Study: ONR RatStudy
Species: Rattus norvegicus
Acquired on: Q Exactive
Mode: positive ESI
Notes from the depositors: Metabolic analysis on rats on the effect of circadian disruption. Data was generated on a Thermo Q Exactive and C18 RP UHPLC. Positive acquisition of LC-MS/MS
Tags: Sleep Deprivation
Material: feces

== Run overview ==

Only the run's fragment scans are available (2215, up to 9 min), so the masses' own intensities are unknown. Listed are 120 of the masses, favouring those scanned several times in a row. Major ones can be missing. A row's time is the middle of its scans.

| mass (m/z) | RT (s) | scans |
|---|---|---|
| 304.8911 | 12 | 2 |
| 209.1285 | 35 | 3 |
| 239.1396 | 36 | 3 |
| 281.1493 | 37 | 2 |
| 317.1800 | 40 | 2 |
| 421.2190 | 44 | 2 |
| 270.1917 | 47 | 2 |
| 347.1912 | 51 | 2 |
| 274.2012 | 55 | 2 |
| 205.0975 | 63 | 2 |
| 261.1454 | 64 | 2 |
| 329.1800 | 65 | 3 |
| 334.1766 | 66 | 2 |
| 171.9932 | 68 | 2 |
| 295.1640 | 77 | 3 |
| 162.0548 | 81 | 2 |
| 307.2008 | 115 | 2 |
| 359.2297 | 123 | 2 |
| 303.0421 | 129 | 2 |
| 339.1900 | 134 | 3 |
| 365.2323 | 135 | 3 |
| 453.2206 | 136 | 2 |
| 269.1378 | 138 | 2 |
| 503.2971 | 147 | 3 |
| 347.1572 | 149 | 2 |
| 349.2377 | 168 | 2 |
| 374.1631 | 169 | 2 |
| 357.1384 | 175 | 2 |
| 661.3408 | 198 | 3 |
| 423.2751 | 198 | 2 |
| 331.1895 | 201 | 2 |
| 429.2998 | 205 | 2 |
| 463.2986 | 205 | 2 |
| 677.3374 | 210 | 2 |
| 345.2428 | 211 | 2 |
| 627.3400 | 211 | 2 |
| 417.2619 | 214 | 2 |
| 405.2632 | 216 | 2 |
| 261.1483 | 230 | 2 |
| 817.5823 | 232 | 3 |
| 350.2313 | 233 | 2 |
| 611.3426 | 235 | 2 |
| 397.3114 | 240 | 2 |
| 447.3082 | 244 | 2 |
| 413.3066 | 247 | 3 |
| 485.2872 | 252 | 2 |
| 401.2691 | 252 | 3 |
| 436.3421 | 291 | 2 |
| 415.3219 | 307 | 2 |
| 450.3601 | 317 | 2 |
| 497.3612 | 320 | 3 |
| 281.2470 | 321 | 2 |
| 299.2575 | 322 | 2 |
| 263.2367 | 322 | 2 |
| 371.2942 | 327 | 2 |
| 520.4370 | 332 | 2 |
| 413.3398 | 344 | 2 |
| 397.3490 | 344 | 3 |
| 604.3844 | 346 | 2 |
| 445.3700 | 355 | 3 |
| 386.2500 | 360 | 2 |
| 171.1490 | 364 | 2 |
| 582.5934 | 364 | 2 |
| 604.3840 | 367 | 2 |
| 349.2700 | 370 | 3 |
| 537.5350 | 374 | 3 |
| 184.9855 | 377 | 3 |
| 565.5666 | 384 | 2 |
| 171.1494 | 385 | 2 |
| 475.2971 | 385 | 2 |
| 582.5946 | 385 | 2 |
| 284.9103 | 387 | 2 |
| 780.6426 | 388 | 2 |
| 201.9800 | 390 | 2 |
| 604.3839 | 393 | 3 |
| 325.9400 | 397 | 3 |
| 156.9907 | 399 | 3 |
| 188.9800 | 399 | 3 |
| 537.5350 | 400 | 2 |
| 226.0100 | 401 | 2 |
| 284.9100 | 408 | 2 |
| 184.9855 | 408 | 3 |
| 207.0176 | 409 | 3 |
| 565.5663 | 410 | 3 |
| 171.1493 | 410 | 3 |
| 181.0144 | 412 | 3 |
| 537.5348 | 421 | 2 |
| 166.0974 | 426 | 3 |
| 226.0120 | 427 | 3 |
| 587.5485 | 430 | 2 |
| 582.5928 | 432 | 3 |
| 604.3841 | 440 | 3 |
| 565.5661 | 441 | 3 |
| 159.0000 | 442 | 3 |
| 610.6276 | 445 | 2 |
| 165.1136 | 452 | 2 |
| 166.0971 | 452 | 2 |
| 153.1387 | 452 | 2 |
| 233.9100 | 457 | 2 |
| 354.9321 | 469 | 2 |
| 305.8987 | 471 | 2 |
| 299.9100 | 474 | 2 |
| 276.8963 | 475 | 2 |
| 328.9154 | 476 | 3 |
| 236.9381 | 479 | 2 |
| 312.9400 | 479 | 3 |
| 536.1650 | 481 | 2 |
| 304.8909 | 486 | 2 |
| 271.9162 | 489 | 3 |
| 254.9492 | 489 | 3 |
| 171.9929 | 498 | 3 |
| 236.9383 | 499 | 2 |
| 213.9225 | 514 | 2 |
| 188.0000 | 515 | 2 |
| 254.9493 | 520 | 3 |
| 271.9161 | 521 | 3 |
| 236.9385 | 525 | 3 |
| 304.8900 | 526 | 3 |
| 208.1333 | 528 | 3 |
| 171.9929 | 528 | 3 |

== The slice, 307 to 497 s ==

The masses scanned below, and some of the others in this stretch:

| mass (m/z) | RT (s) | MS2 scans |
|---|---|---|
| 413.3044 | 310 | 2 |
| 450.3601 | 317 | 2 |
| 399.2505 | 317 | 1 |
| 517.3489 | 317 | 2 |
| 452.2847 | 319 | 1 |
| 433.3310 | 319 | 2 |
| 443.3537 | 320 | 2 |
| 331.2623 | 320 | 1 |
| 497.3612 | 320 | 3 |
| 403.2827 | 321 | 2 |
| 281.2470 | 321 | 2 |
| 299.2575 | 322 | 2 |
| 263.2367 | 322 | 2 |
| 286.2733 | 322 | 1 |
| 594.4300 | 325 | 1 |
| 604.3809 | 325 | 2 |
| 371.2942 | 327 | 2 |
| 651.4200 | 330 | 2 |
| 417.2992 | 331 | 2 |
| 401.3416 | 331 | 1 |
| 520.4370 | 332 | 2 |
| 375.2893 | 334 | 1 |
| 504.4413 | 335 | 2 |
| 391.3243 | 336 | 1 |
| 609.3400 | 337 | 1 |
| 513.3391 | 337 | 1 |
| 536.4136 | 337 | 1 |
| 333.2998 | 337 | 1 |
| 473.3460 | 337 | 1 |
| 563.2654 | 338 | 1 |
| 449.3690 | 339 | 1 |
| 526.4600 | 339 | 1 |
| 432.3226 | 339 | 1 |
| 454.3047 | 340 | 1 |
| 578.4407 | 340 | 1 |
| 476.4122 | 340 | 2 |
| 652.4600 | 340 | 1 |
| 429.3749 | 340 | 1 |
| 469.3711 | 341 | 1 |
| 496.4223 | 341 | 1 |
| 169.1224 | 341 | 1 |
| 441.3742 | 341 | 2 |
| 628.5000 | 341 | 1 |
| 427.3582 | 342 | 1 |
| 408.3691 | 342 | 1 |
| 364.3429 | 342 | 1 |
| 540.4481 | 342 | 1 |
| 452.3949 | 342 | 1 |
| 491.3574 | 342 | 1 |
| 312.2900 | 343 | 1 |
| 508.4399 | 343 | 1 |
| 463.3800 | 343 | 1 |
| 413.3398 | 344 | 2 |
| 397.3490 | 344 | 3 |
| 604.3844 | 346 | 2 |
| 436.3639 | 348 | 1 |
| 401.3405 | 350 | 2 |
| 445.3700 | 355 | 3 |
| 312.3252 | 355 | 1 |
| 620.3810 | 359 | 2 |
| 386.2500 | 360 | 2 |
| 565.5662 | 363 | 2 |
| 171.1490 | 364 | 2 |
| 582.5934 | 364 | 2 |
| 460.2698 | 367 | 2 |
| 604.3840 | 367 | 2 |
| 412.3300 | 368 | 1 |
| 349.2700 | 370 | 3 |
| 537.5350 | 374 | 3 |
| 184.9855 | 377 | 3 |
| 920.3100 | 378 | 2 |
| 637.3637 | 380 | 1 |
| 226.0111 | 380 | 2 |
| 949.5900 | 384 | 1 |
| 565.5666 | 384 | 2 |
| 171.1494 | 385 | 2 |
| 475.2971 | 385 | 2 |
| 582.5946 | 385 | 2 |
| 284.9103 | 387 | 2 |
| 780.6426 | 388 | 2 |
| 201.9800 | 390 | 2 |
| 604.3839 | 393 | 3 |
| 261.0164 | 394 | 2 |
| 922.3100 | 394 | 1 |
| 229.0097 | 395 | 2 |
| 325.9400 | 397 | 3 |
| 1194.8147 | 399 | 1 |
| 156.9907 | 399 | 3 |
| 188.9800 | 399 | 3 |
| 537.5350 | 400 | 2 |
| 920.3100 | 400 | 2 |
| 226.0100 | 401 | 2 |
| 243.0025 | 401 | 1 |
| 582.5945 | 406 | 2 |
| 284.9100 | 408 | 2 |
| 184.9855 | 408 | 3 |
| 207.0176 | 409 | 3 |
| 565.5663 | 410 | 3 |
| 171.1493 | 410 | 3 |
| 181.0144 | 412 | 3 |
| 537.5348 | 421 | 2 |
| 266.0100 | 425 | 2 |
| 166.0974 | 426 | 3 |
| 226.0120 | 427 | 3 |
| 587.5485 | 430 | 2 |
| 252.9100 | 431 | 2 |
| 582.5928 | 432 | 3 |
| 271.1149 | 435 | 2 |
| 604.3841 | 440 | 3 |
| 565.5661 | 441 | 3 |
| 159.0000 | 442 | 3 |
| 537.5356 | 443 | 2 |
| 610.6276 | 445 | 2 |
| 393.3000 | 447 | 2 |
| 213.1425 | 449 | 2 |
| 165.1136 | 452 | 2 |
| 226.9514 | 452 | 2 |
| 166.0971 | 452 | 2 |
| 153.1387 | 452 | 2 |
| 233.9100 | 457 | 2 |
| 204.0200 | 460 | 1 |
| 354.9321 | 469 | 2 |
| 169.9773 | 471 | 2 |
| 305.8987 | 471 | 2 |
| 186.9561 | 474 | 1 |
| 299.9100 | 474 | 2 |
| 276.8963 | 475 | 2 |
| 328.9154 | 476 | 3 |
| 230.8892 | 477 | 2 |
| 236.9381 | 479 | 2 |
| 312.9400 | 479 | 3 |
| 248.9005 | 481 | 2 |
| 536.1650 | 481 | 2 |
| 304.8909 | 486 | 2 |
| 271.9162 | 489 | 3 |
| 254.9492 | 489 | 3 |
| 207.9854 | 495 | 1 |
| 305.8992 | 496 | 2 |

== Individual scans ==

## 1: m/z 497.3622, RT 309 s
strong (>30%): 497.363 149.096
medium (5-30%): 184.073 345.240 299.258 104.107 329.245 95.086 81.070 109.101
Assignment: Fragments with one fitting formula: 109.101 C8H13+, 104.107 C5H14NO+, 95.086 C7H11+, 81.070 C6H9+. Often a marker: 104.107 (choline); isomers are possible. No confident formula. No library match.

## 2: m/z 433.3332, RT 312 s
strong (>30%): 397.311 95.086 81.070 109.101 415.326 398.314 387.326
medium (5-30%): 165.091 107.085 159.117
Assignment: The ion is C27H45O4+. Class: Steroids and steroid derivatives.
Fragment ions:
  397.311: C27H41O2+ (2 H2O lost)
  387.326: C26H43O2+ (CH2O2 lost)
  165.091: C10H13O2+
  159.117: C12H15+
  109.101: C8H13+
  107.085: C8H11+
  95.086: C7H11+
  81.070: C6H9+

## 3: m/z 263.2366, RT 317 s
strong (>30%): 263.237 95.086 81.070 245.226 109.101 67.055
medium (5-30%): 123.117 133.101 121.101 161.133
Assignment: The ion is C18H31O+. Class: Fatty Acyls.
Fragment ions:
  263.237: precursor
  245.226: C18H29+ (H2O lost)
  161.133: C12H17+ (C6H14O lost)
  133.101: C10H13+ (C8H18O lost)
  123.117: C9H15+ (C9H16O lost)
  109.101: C8H13+ (C10H18O lost)
  95.086: C7H11+ (C11H20O lost)
  81.070: C6H9+ (C12H22O lost)
  67.055: C5H7+ (C13H24O lost)

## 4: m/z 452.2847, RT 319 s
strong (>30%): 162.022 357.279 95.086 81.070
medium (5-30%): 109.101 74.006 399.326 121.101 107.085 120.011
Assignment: Ion C25H42NO4S+, likely [M+H]+ of C25H41NO4S; structure open.
Ranked candidates for C25H41NO4S [M+H]+:
  CC(=O)NC(CS(=O)CC=C(C)CCC=C(C)CCC=C(C)CCC=C(C)C)C(=O)O, p=0.52
  other, p=0.48
Fragment ions:
  357.279: C24H37O2+ (CH5NO2S lost)
  162.022: C5H8NO3S+
  120.011: C3H6NO2S+
  109.101: C8H13+
  107.085: C8H11+
  95.086: C7H11+
  81.070: C6H9+
  74.006: C2H4NS+

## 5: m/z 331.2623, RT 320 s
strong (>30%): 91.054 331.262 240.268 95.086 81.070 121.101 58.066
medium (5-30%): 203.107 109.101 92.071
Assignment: The ion is C22H35O2+.
Fragment ions:
  331.262: precursor
  203.107: C13H15O2+ (C9H20 lost)
  109.101: C8H13+
  95.086: C7H11+
  91.054: C7H7+
  81.070: C6H9+

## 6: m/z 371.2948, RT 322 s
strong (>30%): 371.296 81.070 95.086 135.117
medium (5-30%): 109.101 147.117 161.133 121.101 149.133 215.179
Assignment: [M+H-2H2O]+ of C25H42O4; probably Methyl Deoxycholate, COC(=O)CCC(C)C1CCC2C3CCC4CC(O)CCC4(C)C3CC(O)C12C or a near isomer. Class: Steroids and steroid derivatives.
Ranked candidates:
  Methyl Deoxycholate, COC(=O)CCC(C)C1CCC2C3CCC4CC(O)CCC4(C)C3CC(O)C12C as [M+H-2H2O]+, p=0.48
  COC(=O)CCC(C)C1CCC2C3C(O)CC4CC(O)CCC4(C)C3CCC12C as [M+H-2H2O]+, p=0.06
  COC(=O)CCC(C)C1CCC2C3CCC4C=CCCC4(C)C3CC(O)C12C as [M+H-H2O]+, p=0.05
  COC(=O)CCC(C)C1CCC2C3CCC4CC(O)CCC4(C)C3C(O)CC12C as [M+H-2H2O]+, p=0.05
  CC(CCC(=O)O)C1(C)CCC2C3C(O)CC4CC(O)CCC4(C)C3CCC21C as [M+H-2H2O]+, p=0.03
  other, p=0.33
Fragment ions:
  371.296: precursor
  215.179: C16H23+ (C9H16O2 lost)
  161.133: C12H17+
  149.133: C11H17+
  147.117: C11H15+
  135.117: C10H15+
  109.101: C8H13+
  95.086: C7H11+
  81.070: C6H9+

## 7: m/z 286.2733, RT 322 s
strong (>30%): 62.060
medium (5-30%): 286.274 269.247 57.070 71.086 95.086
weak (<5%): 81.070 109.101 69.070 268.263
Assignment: Neutral formula C17H35NO2 ([M+H]+); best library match Pentadecanoyl Ethanolamide, SMILES CCCCCCCCCCCCCCC(=O)NCCO. Branching and double-bond position are not determined by this spectrum. (Organic nitrogen compounds / Organonitrogen compounds).
Fragment ions:
  286.274: precursor
  269.247: C17H33O2+ (NH3 lost)
  268.263: C17H34NO+ (H2O lost)
  109.101: C8H13+
  95.086: C7H11+
  81.070: C6H9+
  71.086: C5H11+
  69.070: C5H9+
  62.060: C2H8NO+
  57.070: C4H9+

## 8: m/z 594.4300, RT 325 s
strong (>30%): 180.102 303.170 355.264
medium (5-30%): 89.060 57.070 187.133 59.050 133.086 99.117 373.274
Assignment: Fragments with one fitting formula: 99.117 C7H15+, 89.060 C4H9O2+, 59.050 C3H7O+, 57.070 C4H9+. Often a marker: 89.060 (polyethylene glycol unit); isomers are possible. No confident formula. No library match.

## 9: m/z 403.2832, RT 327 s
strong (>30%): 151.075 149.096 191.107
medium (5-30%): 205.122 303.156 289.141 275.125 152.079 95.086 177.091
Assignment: Tentative composition C25H39O4+.
Fragment ions:
  205.122: C13H17O2+ (C12H22O2 lost)
  191.107: C12H15O2+
  177.091: C11H13O2+
  151.075: C9H11O2+
  149.096: C10H13O+
  95.086: C7H11+

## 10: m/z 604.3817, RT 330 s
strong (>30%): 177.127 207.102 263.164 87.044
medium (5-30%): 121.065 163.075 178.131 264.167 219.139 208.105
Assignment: [M+NH4]+ of C34H50O8, probably Cc1cc(CCC(=O)OCCOCCOCCOC(=O)CCc2cc(C)c(O)c(C(C)(C)C)c2)cc(C(C)(C)C)c1O. Class: Benzene and substituted derivatives.
Ranked candidates for C34H50O8 [M+NH4]+:
  Cc1cc(CCC(=O)OCCOCCOCCOC(=O)CCc2cc(C)c(O)c(C(C)(C)C)c2)cc(C(C)(C)C)c1O, p=0.85
  other, p=0.15
Fragment ions:
  263.164: C16H23O3+
  219.139: C14H19O2+
  207.102: C12H15O3+
  177.127: C12H17O+
  163.075: C10H11O2+
  121.065: C8H9O+
  87.044: C4H7O2+

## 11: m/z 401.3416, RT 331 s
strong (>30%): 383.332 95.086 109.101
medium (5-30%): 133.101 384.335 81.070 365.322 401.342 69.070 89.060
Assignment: Ion C27H45O2+, likely [M+H]+ of C27H44O2; structure open. Class: Steroids and steroid derivatives.
Ranked candidates for C27H44O2 [M+H]+:
  24-oxocholesterol (LMST01010133), CC(C)C(=O)CCC(C)C1CCC2C3CC=C4CC(O)CCC4(C)C3CCC12C, p=0.07
  CC(C)CCCC(C)C1CCC2C3C(O)CC4CC=CC(=O)C4(C)C3CCC12C, p=0.03
  cholesta-5,7-dien-3beta,25-diol, CC(CCCC(C)(C)O)C1CCC2C3=CC=C4CC(O)CCC4(C)C3CCC21C, p=0.03
  other, p=0.87
Fragment ions:
  401.342: precursor
  383.332: C27H43O+ (H2O lost)
  365.322: C27H41+ (2 H2O lost)
  133.101: C10H13+
  109.101: C8H13+
  95.086: C7H11+
  81.070: C6H9+
  69.070: C5H9+

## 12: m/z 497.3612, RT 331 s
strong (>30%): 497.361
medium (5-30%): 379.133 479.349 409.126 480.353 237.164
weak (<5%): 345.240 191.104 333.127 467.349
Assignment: Ion C30H50NaO4+, likely [M+Na]+ of C30H50O4; structure open. Class: Prenol lipids.
Fragment ions:
  497.361: precursor
  479.349: C30H48NaO3+ (H2O lost)
  467.349: C29H48NaO3+ (CH2O lost)
  237.164: C18H21+
  191.104: C10H16NaO2+

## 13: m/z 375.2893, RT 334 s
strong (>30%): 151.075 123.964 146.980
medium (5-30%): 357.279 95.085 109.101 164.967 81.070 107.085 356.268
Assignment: The ion is C24H39O3+.
Fragment ions:
  357.279: C24H37O2+ (H2O lost)
  151.075: C9H11O2+
  109.101: C8H13+
  107.085: C8H11+
  95.085: C7H11+
  81.070: C6H9+

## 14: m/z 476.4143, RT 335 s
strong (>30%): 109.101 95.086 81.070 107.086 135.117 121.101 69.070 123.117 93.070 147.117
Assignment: Fragments with one fitting formula: 147.117 C11H15+, 135.117 C10H15+, 123.117 C9H15+, 109.101 C8H13+, 107.086 C8H11+, 95.086 C7H11+, 93.070 C7H9+, 81.070 C6H9+, 69.070 C5H9+. No confident formula. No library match.

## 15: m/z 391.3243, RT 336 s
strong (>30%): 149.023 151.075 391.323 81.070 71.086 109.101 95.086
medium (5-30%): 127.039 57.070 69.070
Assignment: Fragments with one fitting formula: 109.101 C8H13+, 95.086 C7H11+, 81.070 C6H9+, 71.086 C5H11+, 69.070 C5H9+, 57.070 C4H9+. Tentative formulas, best first: C22H47O3S+ 0.43. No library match.

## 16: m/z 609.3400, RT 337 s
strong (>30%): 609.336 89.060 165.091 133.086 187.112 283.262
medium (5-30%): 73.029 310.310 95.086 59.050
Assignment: [M+Na]+ of C34H50O8, probably Cc1cc(CCC(=O)OCCOCCOCCOC(=O)CCc2cc(C)c(O)c(C(C)(C)C)c2)cc(C(C)(C)C)c1O. Class: Benzene and substituted derivatives. This ion alone may not settle the call.
Fragment ions:
  609.336: precursor
  283.262: C18H35O2+
  187.112: C13H15O+
  165.091: C10H13O2+
  95.086: C7H11+
  73.029: C3H5O2+
  59.050: C3H7O+

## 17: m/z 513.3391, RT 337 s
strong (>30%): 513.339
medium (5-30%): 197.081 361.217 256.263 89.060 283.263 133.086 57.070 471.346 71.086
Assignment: Fragments with one fitting formula: 89.060 C4H9O2+, 71.086 C5H11+, 57.070 C4H9+. Often a marker: 89.060 (polyethylene glycol unit); isomers are possible. No confident formula. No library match.

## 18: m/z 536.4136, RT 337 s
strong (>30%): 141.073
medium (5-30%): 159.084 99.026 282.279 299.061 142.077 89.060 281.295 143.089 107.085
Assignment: Tentative formulas, best first: C32H58NO3S+ 0.87. Assuming C32H58NO3S+: assigned product ions: 282.279 C18H36NO+, 159.084 C8H15OS+, 143.089 C8H15S+, 141.073 C8H13S+, 107.085 C8H11+, 99.026 C5H7S+. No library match.

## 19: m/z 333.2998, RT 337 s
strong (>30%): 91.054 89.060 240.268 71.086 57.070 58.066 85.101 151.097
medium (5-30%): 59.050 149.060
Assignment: [M+H]+ of C19H40O4; a weak lead is 2-[2-(2-tridecoxyethoxy)ethoxy]ethanol, CCCCCCCCCCCCCOCCOCCOCCO or something close to it. Class: Organooxygen compounds.
Fragment ions:
  151.097: C6H15O4+ (C13H26 lost)
  91.054: C7H7+
  85.101: C6H13+
  71.086: C5H11+
  59.050: C3H7O+
  57.070: C4H9+

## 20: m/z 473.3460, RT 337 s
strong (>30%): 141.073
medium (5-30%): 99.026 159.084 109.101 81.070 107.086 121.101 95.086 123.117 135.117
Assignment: Fragments with one fitting formula: 135.117 C10H15+, 123.117 C9H15+, 109.101 C8H13+, 107.086 C8H11+, 95.086 C7H11+, 81.070 C6H9+. No confident formula. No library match.

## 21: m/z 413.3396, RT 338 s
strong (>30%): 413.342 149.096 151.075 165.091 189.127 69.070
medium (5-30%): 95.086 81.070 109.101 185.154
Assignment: Fragments with one fitting formula: 109.101 C8H13+, 95.086 C7H11+, 81.070 C6H9+, 69.070 C5H9+. Tentative formulas, best first: C23H45N2O4+ 0.12. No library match.

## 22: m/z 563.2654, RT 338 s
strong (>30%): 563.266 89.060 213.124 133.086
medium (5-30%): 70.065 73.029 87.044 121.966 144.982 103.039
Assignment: Fragments with one fitting formula: 103.039 C4H7O3+, 89.060 C4H9O2+, 87.044 C4H7O2+, 73.029 C3H5O2+, 70.065 C4H8N+. Often a marker: 89.060 (polyethylene glycol unit), 70.065 (proline immonium); isomers are possible. No confident formula. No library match.

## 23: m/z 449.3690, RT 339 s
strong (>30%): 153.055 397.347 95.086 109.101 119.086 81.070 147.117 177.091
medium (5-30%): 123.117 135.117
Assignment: Fragments with one fitting formula: 147.117 C11H15+, 135.117 C10H15+, 123.117 C9H15+, 119.086 C9H11+, 109.101 C8H13+, 95.086 C7H11+, 81.070 C6H9+. No confident formula. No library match.

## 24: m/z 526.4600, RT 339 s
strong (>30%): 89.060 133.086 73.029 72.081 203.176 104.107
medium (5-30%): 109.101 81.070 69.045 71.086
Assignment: Tentative composition C30H60N3O4+. This scan alone may not settle the call.
Fragment ions:
  203.176: C10H23N2O2+
  109.101: C8H13+
  104.107: C5H14NO+
  81.070: C6H9+
  73.029: C3H5O2+
  72.081: C4H10N+
  71.086: C5H11+
  69.045: C3H5N2+

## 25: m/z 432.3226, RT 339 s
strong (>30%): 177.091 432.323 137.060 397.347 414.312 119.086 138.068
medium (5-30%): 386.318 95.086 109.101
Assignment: Losses from the precursor: H2O to 414.312, CH2O2 to 386.318. Fragments with one fitting formula: 119.086 C9H11+, 109.101 C8H13+, 95.086 C7H11+. No confident formula. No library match.

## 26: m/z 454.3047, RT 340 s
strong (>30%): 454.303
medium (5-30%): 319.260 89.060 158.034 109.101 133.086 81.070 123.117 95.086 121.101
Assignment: Fragments with one fitting formula: 123.117 C9H15+, 109.101 C8H13+, 95.086 C7H11+, 89.060 C4H9O2+, 81.070 C6H9+. Often a marker: 89.060 (polyethylene glycol unit); isomers are possible. No confident formula. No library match.

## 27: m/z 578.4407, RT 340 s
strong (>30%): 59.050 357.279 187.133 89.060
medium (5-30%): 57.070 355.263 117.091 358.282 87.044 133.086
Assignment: Fragments with one fitting formula: 89.060 C4H9O2+, 87.044 C4H7O2+, 59.050 C3H7O+, 57.070 C4H9+. Often a marker: 89.060 (polyethylene glycol unit); isomers are possible. No confident formula. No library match.

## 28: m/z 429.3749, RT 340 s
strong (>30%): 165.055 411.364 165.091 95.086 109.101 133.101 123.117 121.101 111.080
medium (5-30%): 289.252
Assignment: Ion C29H49O2+, likely [M+H]+ of C29H48O2; structure open. Class: Steroids and steroid derivatives.
Fragment ions:
  411.364: C29H47O+ (H2O lost)
  289.252: C20H33O+ (C9H16O lost)
  165.091: C10H13O2+
  133.101: C10H13+
  123.117: C9H15+
  111.080: C7H11O+
  109.101: C8H13+
  95.086: C7H11+

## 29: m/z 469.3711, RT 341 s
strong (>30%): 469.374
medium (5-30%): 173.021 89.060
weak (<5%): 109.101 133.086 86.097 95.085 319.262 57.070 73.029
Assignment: Fragments with one fitting formula: 109.101 C8H13+, 95.085 C7H11+, 89.060 C4H9O2+, 86.097 C5H12N+, 73.029 C3H5O2+, 57.070 C4H9+. Often a marker: 89.060 (polyethylene glycol unit), 86.097 (leucine or isoleucine immonium); isomers are possible. No confident formula. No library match.

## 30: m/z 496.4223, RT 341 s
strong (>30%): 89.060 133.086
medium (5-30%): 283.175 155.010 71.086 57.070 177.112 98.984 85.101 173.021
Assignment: [M+NH4]+ of C26H54O7; a weak lead is 3,6,9,12,15,18-Hexaoxadotriacontan-1-ol, CCCCCCCCCCCCCCOCCOCCOCCOCCOCCOCCO or something close to it. Class: Organooxygen compounds.
Fragment ions:
  283.175: C12H27O7+
  85.101: C6H13+
  71.086: C5H11+
  57.070: C4H9+

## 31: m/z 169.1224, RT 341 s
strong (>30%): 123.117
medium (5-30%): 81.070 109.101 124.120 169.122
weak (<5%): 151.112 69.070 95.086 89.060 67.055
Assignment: Ion C10H17O2+, likely [M+H]+ of C10H16O2; structure open.
Ranked candidates for C10H16O2 [M+H]+:
  Geranic acid, CC(C)=CCCC(C)=CC(=O)O, p=0.38
  CC1COC(=O)C2C(C)CCC12, p=0.11
  Chrysanthemic acid, CC(C)=CC1C(C(=O)O)C1(C)C, p=0.08
  2-tert-butyl-4-methyl-2,3-dihydropyran-6-one, CC1=CC(=O)OC(C(C)(C)C)C1, p=0.04
  6,6-dimethyl-3-propan-2-ylideneoxan-2-one, CC(C)=C1CCC(C)(C)OC1=O, p=0.03
  other, p=0.36
Fragment ions:
  169.122: precursor
  151.112: C10H15O+ (H2O lost)
  123.117: C9H15+ (CH2O2 lost)
  109.101: C8H13+ (C2H4O2 lost)
  95.086: C7H11+ (C3H6O2 lost)
  81.070: C6H9+ (C4H8O2 lost)
  69.070: C5H9+ (C5H8O2 lost)

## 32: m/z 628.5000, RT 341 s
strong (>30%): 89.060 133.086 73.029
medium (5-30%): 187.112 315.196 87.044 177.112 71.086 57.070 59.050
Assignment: Ion C32H70NO10+, likely [M+NH4]+ of C32H66O10; structure open. Class: Organooxygen compounds.
Fragment ions:
  315.196: C20H27O3+
  187.112: C13H15O+
  177.112: C8H17O4+
  133.086: C6H13O3+
  89.060: C4H9O2+
  87.044: C4H7O2+
  73.029: C3H5O2+
  71.086: C5H11+
  59.050: C3H7O+
  57.070: C4H9+

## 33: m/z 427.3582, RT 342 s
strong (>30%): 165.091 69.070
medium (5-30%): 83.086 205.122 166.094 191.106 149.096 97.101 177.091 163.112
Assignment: Ion C29H47O2+, likely [M+H]+ of C29H46O2; structure open. Class: Prenol lipids.
Ranked candidates for C29H46O2 [M+H]+:
  CC(C)=CCCC(C)=CCCC(C)CCCC1(C)CCc2c(C)c(O)c(C)c(C)c2O1, p=0.49
  other, p=0.51
Fragment ions:
  205.122: C13H17O2+
  191.106: C12H15O2+
  177.091: C11H13O2+
  165.091: C10H13O2+
  163.112: C11H15O+
  149.096: C10H13O+
  97.101: C7H13+
  83.086: C6H11+
  69.070: C5H9+

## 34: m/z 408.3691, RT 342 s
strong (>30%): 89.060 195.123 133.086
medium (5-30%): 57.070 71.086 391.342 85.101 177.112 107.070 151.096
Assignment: [M+NH4]+ of C22H46O5; a weak lead is 2-[2-[2-(2-tetradecoxyethoxy)ethoxy]ethoxy]ethanol, CCCCCCCCCCCCCCOCCOCCOCCOCCO or something close to it. Class: Organooxygen compounds.
Fragment ions:
  391.342: C22H47O5+ (NH3 lost)
  195.123: C8H19O5+
  151.096: C6H15O4+
  107.070: C4H11O3+
  85.101: C6H13+
  71.086: C5H11+
  57.070: C4H9+

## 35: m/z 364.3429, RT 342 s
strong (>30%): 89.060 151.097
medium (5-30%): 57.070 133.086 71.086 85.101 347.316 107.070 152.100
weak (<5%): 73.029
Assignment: [M+NH4]+ of C20H42O4; a weak lead is 2-[2-(2-tetradecoxyethoxy)ethoxy]ethanol, CCCCCCCCCCCCCCOCCOCCOCCO or something close to it. Class: Organooxygen compounds.
Fragment ions:
  347.316: C20H43O4+ (NH3 lost)
  151.097: C6H15O4+
  107.070: C4H11O3+
  85.101: C6H13+
  73.029: C3H5O2+
  71.086: C5H11+
  57.070: C4H9+

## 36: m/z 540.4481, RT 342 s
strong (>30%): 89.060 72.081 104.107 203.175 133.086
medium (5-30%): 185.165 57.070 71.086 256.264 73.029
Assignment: Tentative composition C28H62NO8+. This scan alone may not settle the call.
Fragment ions:
  256.264: C16H34NO+
  73.029: C3H5O2+
  71.086: C5H11+
  57.070: C4H9+

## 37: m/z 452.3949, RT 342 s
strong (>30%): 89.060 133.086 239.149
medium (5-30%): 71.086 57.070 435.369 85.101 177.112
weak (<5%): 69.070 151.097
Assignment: [M+NH4]+ of C24H50O6; a weak lead is CCCCCCCCCCCCCCOCCOCCOCCOCCOCCO or something close to it. Class: Organooxygen compounds.
Fragment ions:
  435.369: C24H51O6+ (NH3 lost)
  239.149: C10H23O6+
  151.097: C6H15O4+
  85.101: C6H13+
  71.086: C5H11+
  69.070: C5H9+
  57.070: C4H9+

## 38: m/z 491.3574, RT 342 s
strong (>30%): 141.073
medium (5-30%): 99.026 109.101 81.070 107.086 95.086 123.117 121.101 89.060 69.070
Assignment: Fragments with one fitting formula: 123.117 C9H15+, 109.101 C8H13+, 107.086 C8H11+, 95.086 C7H11+, 89.060 C4H9O2+, 81.070 C6H9+, 69.070 C5H9+. No confident formula. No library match.

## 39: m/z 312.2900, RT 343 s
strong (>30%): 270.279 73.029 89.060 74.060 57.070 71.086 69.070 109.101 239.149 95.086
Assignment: Tentative composition C19H38NO2+.
Fragment ions:
  270.279: C17H36NO+ (C2H2O lost)
  109.101: C8H13+
  95.086: C7H11+
  74.060: C3H8NO+
  73.029: C3H5O2+
  71.086: C5H11+
  69.070: C5H9+
  57.070: C4H9+

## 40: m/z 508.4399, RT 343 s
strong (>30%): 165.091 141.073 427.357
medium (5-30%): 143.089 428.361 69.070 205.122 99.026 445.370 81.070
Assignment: Fragments with one fitting formula: 81.070 C6H9+, 69.070 C5H9+. No confident formula. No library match.

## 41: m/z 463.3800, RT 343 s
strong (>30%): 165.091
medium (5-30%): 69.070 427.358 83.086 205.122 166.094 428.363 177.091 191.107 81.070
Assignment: [M+H]+ of C29H50O4; a weak lead is Cc1c(C)c2c(c(C)c1O)CCC(C)(CCCC(C)CCCC(C)(O)CCCC(C)(C)O)O2 or something close to it. Class: Prenol lipids.
Ranked candidates for C29H50O4 [M+H]+:
  Cc1c(C)c2c(c(C)c1O)CCC(C)(CCCC(C)CCCC(C)(O)CCCC(C)(C)O)O2, p=0.15
  Cc1c(C)c2c(c(C)c1O)CCC(C)(CCCC(C)CC(O)CC(C)CCCC(C)(C)O)O2, p=0.05
  other, p=0.80
Fragment ions:
  427.358: C29H47O2+ (2 H2O lost)
  205.122: C13H17O2+
  191.107: C12H15O2+
  177.091: C11H13O2+
  165.091: C10H13O2+
  83.086: C6H11+
  81.070: C6H9+
  69.070: C5H9+

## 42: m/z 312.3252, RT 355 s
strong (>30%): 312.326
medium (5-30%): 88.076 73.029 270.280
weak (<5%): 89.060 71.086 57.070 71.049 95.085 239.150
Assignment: Ion C20H42NO+, likely [M+H]+ of C20H41NO; structure open.
Ranked candidates for C20H41NO [M+H]+:
  N-hexadecylbutanamide, CCCCCCCCCCCCCCCCNC(=O)CCC, p=0.34
  N-hexadecyl-2-methylpropanamide, CCCCCCCCCCCCCCCCNC(=O)C(C)C, p=0.04
  other, p=0.62
Fragment ions:
  312.326: precursor
  270.280: C17H36NO+ (C3H6 lost)
  95.085: C7H11+
  88.076: C4H10NO+
  71.086: C5H11+
  71.049: C4H7O+
  57.070: C4H9+

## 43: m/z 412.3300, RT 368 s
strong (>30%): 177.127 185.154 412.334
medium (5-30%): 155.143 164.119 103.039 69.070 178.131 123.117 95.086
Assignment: Fragments with one fitting formula: 123.117 C9H15+, 103.039 C4H7O3+, 95.086 C7H11+, 69.070 C5H9+. No confident formula. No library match.

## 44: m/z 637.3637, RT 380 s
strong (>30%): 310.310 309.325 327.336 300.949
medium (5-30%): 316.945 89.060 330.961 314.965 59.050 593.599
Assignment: Fragments with one fitting formula: 89.060 C4H9O2+, 59.050 C3H7O+. Often a marker: 89.060 (polyethylene glycol unit); isomers are possible. No confident formula. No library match.

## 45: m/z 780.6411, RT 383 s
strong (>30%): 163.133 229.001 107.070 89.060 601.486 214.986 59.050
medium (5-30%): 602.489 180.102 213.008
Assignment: Fragments with one fitting formula: 163.133 C8H19O3+, 107.070 C4H11O3+, 89.060 C4H9O2+, 59.050 C3H7O+. Often a marker: 89.060 (polyethylene glycol unit); isomers are possible. No confident formula. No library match.

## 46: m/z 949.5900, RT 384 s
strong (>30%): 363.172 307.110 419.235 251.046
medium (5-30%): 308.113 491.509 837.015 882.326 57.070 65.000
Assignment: Tentative composition C56H87O8P2+.
Fragment ions:
  307.110: C16H20O4P+
  251.046: C12H12O4P+
  57.070: C4H9+

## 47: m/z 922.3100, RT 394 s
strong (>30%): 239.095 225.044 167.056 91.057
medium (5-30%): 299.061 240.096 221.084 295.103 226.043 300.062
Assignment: Reads as siloxane background ion.

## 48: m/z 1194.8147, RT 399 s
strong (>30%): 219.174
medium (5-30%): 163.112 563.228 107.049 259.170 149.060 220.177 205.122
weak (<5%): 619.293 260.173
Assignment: [M+NH4]+ of C73H108O12: Antioxidant 1010, CC(C)(C)c1cc(CCC(=O)OCC(COC(=O)CCc2cc(C(C)(C)C)c(O)c(C(C)(C)C)c2)(COC(=O)CCc2cc(C(C)(C)C)c(O)c(C(C)(C)C)c2)COC(=O)CCc2cc(C(C)(C)C)c(O)c(C(C)(C)C)c2)cc(C(C)(C)C)c1O.
Ranked candidates for C73H108O12 [M+NH4]+:
  Antioxidant 1010, CC(C)(C)c1cc(CCC(=O)OCC(COC(=O)CCc2cc(C(C)(C)C)c(O)c(C(C)(C)C)c2)(COC(=O)CCc2cc(C(C)(C)C)c(O)c(C(C)(C)C)c2)COC(=O)CCc2cc(C(C)(C)C)c(O)c(C(C)(C)C)c2)cc(C(C)(C)C)c1O, p=0.90
  other, p=0.10
Fragment ions:
  259.170: C17H23O2+
  219.174: C15H23O+
  205.122: C13H17O2+
  163.112: C11H15O+
  149.060: C9H9O2+
  107.049: C7H7O+ hydroxybenzyl

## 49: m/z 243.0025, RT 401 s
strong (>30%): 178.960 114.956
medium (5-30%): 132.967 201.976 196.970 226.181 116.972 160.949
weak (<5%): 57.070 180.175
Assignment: Reads as inorganic or metal-containing ion.

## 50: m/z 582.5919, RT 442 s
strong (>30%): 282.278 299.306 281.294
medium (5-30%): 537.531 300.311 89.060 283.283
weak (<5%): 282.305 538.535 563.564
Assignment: The ion is C36H76N3O2+. This ion alone may not settle the call.
Fragment ions:
  299.306: C18H39N2O+
  282.278: C18H36NO+
  281.294: C18H37N2+

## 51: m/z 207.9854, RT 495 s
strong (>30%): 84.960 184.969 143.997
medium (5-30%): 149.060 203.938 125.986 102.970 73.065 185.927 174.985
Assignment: Probably not a sample metabolite as such: calcium adduct ion, CaC6H6N3OS+.

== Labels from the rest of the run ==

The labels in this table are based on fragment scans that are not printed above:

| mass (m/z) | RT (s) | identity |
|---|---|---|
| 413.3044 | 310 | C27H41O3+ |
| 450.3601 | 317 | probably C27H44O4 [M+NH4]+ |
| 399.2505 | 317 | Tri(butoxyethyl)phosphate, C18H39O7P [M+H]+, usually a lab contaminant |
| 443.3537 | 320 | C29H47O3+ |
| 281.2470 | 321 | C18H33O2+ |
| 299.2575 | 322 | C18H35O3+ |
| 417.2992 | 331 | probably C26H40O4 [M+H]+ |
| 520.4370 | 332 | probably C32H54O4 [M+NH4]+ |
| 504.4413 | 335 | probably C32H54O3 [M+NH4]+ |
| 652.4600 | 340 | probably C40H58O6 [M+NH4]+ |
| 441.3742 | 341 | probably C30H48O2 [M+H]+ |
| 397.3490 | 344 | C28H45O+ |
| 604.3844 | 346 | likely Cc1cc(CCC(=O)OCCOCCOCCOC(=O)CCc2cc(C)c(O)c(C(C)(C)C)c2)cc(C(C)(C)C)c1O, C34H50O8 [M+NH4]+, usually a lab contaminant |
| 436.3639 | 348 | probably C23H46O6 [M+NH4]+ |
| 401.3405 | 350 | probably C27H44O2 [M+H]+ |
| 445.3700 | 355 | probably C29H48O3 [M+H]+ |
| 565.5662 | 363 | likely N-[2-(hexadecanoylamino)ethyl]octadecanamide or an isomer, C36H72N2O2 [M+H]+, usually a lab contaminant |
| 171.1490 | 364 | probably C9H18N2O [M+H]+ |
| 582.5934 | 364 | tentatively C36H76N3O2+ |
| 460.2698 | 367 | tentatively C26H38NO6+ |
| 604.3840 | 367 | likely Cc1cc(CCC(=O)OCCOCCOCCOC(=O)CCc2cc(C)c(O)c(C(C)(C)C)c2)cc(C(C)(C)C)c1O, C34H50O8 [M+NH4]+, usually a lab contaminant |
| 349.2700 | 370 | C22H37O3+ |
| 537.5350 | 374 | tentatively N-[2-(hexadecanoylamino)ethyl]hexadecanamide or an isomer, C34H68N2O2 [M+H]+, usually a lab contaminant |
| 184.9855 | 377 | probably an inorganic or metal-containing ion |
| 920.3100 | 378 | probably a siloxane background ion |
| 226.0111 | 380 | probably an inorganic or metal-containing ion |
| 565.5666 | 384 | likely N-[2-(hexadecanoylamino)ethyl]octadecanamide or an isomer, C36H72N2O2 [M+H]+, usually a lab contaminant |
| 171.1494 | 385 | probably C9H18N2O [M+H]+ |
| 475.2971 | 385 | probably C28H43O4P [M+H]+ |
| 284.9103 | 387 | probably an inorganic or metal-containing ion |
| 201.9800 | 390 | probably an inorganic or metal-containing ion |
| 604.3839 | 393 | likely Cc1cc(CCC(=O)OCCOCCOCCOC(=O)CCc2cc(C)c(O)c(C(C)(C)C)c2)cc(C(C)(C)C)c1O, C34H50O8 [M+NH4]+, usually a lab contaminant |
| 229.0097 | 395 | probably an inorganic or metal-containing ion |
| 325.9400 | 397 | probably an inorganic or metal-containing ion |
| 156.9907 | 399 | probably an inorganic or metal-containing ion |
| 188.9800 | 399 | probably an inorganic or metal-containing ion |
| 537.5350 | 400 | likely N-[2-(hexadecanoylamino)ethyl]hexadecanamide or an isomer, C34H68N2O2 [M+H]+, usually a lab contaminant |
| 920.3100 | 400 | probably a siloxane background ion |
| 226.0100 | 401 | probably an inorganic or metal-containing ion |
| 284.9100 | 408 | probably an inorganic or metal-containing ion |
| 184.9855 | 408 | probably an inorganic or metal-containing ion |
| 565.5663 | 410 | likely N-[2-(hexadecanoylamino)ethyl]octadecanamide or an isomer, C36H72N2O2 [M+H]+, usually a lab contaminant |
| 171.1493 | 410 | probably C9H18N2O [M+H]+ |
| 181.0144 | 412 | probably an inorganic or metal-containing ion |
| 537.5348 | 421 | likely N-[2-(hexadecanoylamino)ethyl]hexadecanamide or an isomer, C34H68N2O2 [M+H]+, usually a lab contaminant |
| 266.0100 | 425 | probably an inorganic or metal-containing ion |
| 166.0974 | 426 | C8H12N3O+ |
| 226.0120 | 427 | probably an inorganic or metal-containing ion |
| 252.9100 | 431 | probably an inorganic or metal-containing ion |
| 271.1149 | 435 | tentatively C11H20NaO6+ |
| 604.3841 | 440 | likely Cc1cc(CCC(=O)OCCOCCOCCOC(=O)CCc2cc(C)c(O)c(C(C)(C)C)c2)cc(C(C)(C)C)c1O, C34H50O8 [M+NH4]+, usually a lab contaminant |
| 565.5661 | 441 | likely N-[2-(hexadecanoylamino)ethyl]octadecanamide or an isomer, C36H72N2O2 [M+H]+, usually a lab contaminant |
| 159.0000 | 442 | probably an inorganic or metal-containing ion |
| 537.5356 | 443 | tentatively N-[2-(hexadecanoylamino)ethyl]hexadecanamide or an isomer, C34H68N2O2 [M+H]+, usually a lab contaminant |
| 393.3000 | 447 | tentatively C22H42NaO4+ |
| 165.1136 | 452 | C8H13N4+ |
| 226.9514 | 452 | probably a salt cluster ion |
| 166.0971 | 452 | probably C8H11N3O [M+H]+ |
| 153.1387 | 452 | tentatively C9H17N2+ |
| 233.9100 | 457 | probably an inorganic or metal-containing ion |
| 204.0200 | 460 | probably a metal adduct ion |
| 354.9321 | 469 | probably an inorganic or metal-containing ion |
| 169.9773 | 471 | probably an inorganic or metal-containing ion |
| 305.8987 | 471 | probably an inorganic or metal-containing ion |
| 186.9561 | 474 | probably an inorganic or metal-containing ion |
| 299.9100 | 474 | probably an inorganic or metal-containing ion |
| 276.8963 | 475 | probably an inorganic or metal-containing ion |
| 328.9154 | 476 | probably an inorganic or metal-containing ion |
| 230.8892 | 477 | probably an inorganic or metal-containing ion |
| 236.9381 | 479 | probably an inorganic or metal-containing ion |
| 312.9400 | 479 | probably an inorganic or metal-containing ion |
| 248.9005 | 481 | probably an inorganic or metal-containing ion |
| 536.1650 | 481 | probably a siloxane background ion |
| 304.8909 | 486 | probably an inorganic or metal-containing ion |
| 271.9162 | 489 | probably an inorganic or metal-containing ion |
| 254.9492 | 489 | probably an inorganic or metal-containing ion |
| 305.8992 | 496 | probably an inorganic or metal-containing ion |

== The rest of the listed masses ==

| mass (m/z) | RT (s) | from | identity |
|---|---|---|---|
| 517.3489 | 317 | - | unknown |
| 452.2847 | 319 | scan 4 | probably C25H41NO4S [M+H]+ |
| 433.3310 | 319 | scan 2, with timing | probably [M+H]+ of the molecule that gives 450.3601 (C27H44O4) |
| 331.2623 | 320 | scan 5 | C22H35O2+ |
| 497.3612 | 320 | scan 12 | probably C30H50O4 [M+Na]+ |
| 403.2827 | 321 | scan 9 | tentatively C25H39O4+ |
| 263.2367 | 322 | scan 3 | C18H31O+ |
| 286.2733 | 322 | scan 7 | putatively Pentadecanoyl Ethanolamide or an isomer, C17H35NO2 [M+H]+ |
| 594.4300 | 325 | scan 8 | unknown |
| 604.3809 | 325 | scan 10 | likely Cc1cc(CCC(=O)OCCOCCOCCOC(=O)CCc2cc(C)c(O)c(C(C)(C)C)c2)cc(C(C)(C)C)c1O, C34H50O8 [M+NH4]+, usually a lab contaminant |
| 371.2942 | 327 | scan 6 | likely Methyl Deoxycholate or an isomer, C25H42O4 [M+H-2H2O]+ |
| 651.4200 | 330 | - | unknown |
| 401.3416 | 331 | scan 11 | probably C27H44O2 [M+H]+ |
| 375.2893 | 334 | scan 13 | C24H39O3+ |
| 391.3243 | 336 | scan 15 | unknown |
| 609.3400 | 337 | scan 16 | likely Cc1cc(CCC(=O)OCCOCCOCCOC(=O)CCc2cc(C)c(O)c(C(C)(C)C)c2)cc(C(C)(C)C)c1O, C34H50O8 [M+Na]+, usually a lab contaminant |
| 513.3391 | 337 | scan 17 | unknown |
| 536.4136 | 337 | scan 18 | unknown |
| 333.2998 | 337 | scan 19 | tentatively 2-[2-(2-tridecoxyethoxy)ethoxy]ethanol or an isomer, C19H40O4 [M+H]+, usually a lab contaminant |
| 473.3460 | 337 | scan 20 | unknown |
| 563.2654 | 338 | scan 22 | unknown |
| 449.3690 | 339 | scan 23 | unknown |
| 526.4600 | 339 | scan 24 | tentatively C30H60N3O4+ |
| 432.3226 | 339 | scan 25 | unknown |
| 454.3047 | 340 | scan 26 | unknown |
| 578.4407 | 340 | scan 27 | unknown |
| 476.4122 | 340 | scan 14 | unknown |
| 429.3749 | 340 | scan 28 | probably C29H48O2 [M+H]+ |
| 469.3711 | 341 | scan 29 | unknown |
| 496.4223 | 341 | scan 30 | tentatively 3,6,9,12,15,18-Hexaoxadotriacontan-1-ol or an isomer, C26H54O7 [M+NH4]+, usually a lab contaminant |
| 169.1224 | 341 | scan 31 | probably C10H16O2 [M+H]+ |
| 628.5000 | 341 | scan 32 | probably C32H66O10 [M+NH4]+ |
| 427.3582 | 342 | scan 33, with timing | probably [M+H-2H2O]+ of the molecule that gives 463.3800 (C29H50O4) |
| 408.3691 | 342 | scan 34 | tentatively 2-[2-[2-(2-tetradecoxyethoxy)ethoxy]ethoxy]ethanol or an isomer, C22H46O5 [M+NH4]+, usually a lab contaminant |
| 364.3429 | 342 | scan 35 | tentatively 2-[2-(2-tetradecoxyethoxy)ethoxy]ethanol or an isomer, C20H42O4 [M+NH4]+, usually a lab contaminant |
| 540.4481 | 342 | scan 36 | tentatively C28H62NO8+, in a PEG-type series, so probably a contaminant |
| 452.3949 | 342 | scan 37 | tentatively CCCCCCCCCCCCCCOCCOCCOCCOCCOCCO or an isomer, C24H50O6 [M+NH4]+, usually a lab contaminant |
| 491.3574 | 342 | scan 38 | unknown |
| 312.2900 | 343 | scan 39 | tentatively C19H38NO2+ |
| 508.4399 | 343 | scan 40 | unknown |
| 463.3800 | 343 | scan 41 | tentatively Cc1c(C)c2c(c(C)c1O)CCC(C)(CCCC(C)CCCC(C)(O)CCCC(C)(C)O)O2 or an isomer, C29H50O4 [M+H]+ |
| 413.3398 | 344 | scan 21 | unknown |
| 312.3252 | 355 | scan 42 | probably C20H41NO [M+H]+ |
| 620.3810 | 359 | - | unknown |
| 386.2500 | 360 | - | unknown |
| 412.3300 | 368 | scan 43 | unknown |
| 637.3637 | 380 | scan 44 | unknown |
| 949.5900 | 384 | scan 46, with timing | probably [2M+H]+ of the molecule that gives 475.2971 (C28H43O4P) |
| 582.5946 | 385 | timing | probably [M+NH4]+ of the molecule that gives 565.5666 (likely N-[2-(hexadecanoylamino)ethyl]octadecanamide or an isomer), usually a lab contaminant |
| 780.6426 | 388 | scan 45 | unknown |
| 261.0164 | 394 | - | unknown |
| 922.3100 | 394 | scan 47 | probably a siloxane background ion |
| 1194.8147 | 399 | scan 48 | Antioxidant 1010, C73H108O12 [M+NH4]+, usually a lab contaminant |
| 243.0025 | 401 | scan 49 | probably an inorganic or metal-containing ion |
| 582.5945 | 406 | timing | probably [M+NH4]+ of the molecule that gives 565.5663 (likely N-[2-(hexadecanoylamino)ethyl]octadecanamide or an isomer), usually a lab contaminant |
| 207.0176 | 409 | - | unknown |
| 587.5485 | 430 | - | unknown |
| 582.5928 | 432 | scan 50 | probably C36H76N3O2+ |
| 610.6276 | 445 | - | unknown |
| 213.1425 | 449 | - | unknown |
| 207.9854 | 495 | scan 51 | probably a calcium adduct ion |

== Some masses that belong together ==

- At 317 s, 2 masses probably come from one molecule, C27H44O4: 450.3601 [M+NH4]+ and 433.3310 [M+H]+.
- At 343 s, 2 masses probably come from one molecule, tentatively Cc1c(C)c2c(c(C)c1O)CCC(C)(CCCC(C)CCCC(C)(O)CCCC(C)(C)O)O2 or an isomer (C29H50O4): 463.3800 [M+H]+ and 427.3582 [M+H-2H2O]+.
- At 384 s, 2 masses probably come from one molecule, likely N-[2-(hexadecanoylamino)ethyl]octadecanamide or an isomer (C36H72N2O2), usually a lab contaminant: 565.5666 [M+H]+ and 582.5946 [M+NH4]+.
- At 385 s, 2 masses probably come from one molecule, C28H43O4P: 475.2971 [M+H]+ and 949.5900 [2M+H]+.
- At 410 s, 2 masses probably come from one molecule, likely N-[2-(hexadecanoylamino)ethyl]octadecanamide or an isomer (C36H72N2O2), usually a lab contaminant: 565.5663 [M+H]+ and 582.5945 [M+NH4]+.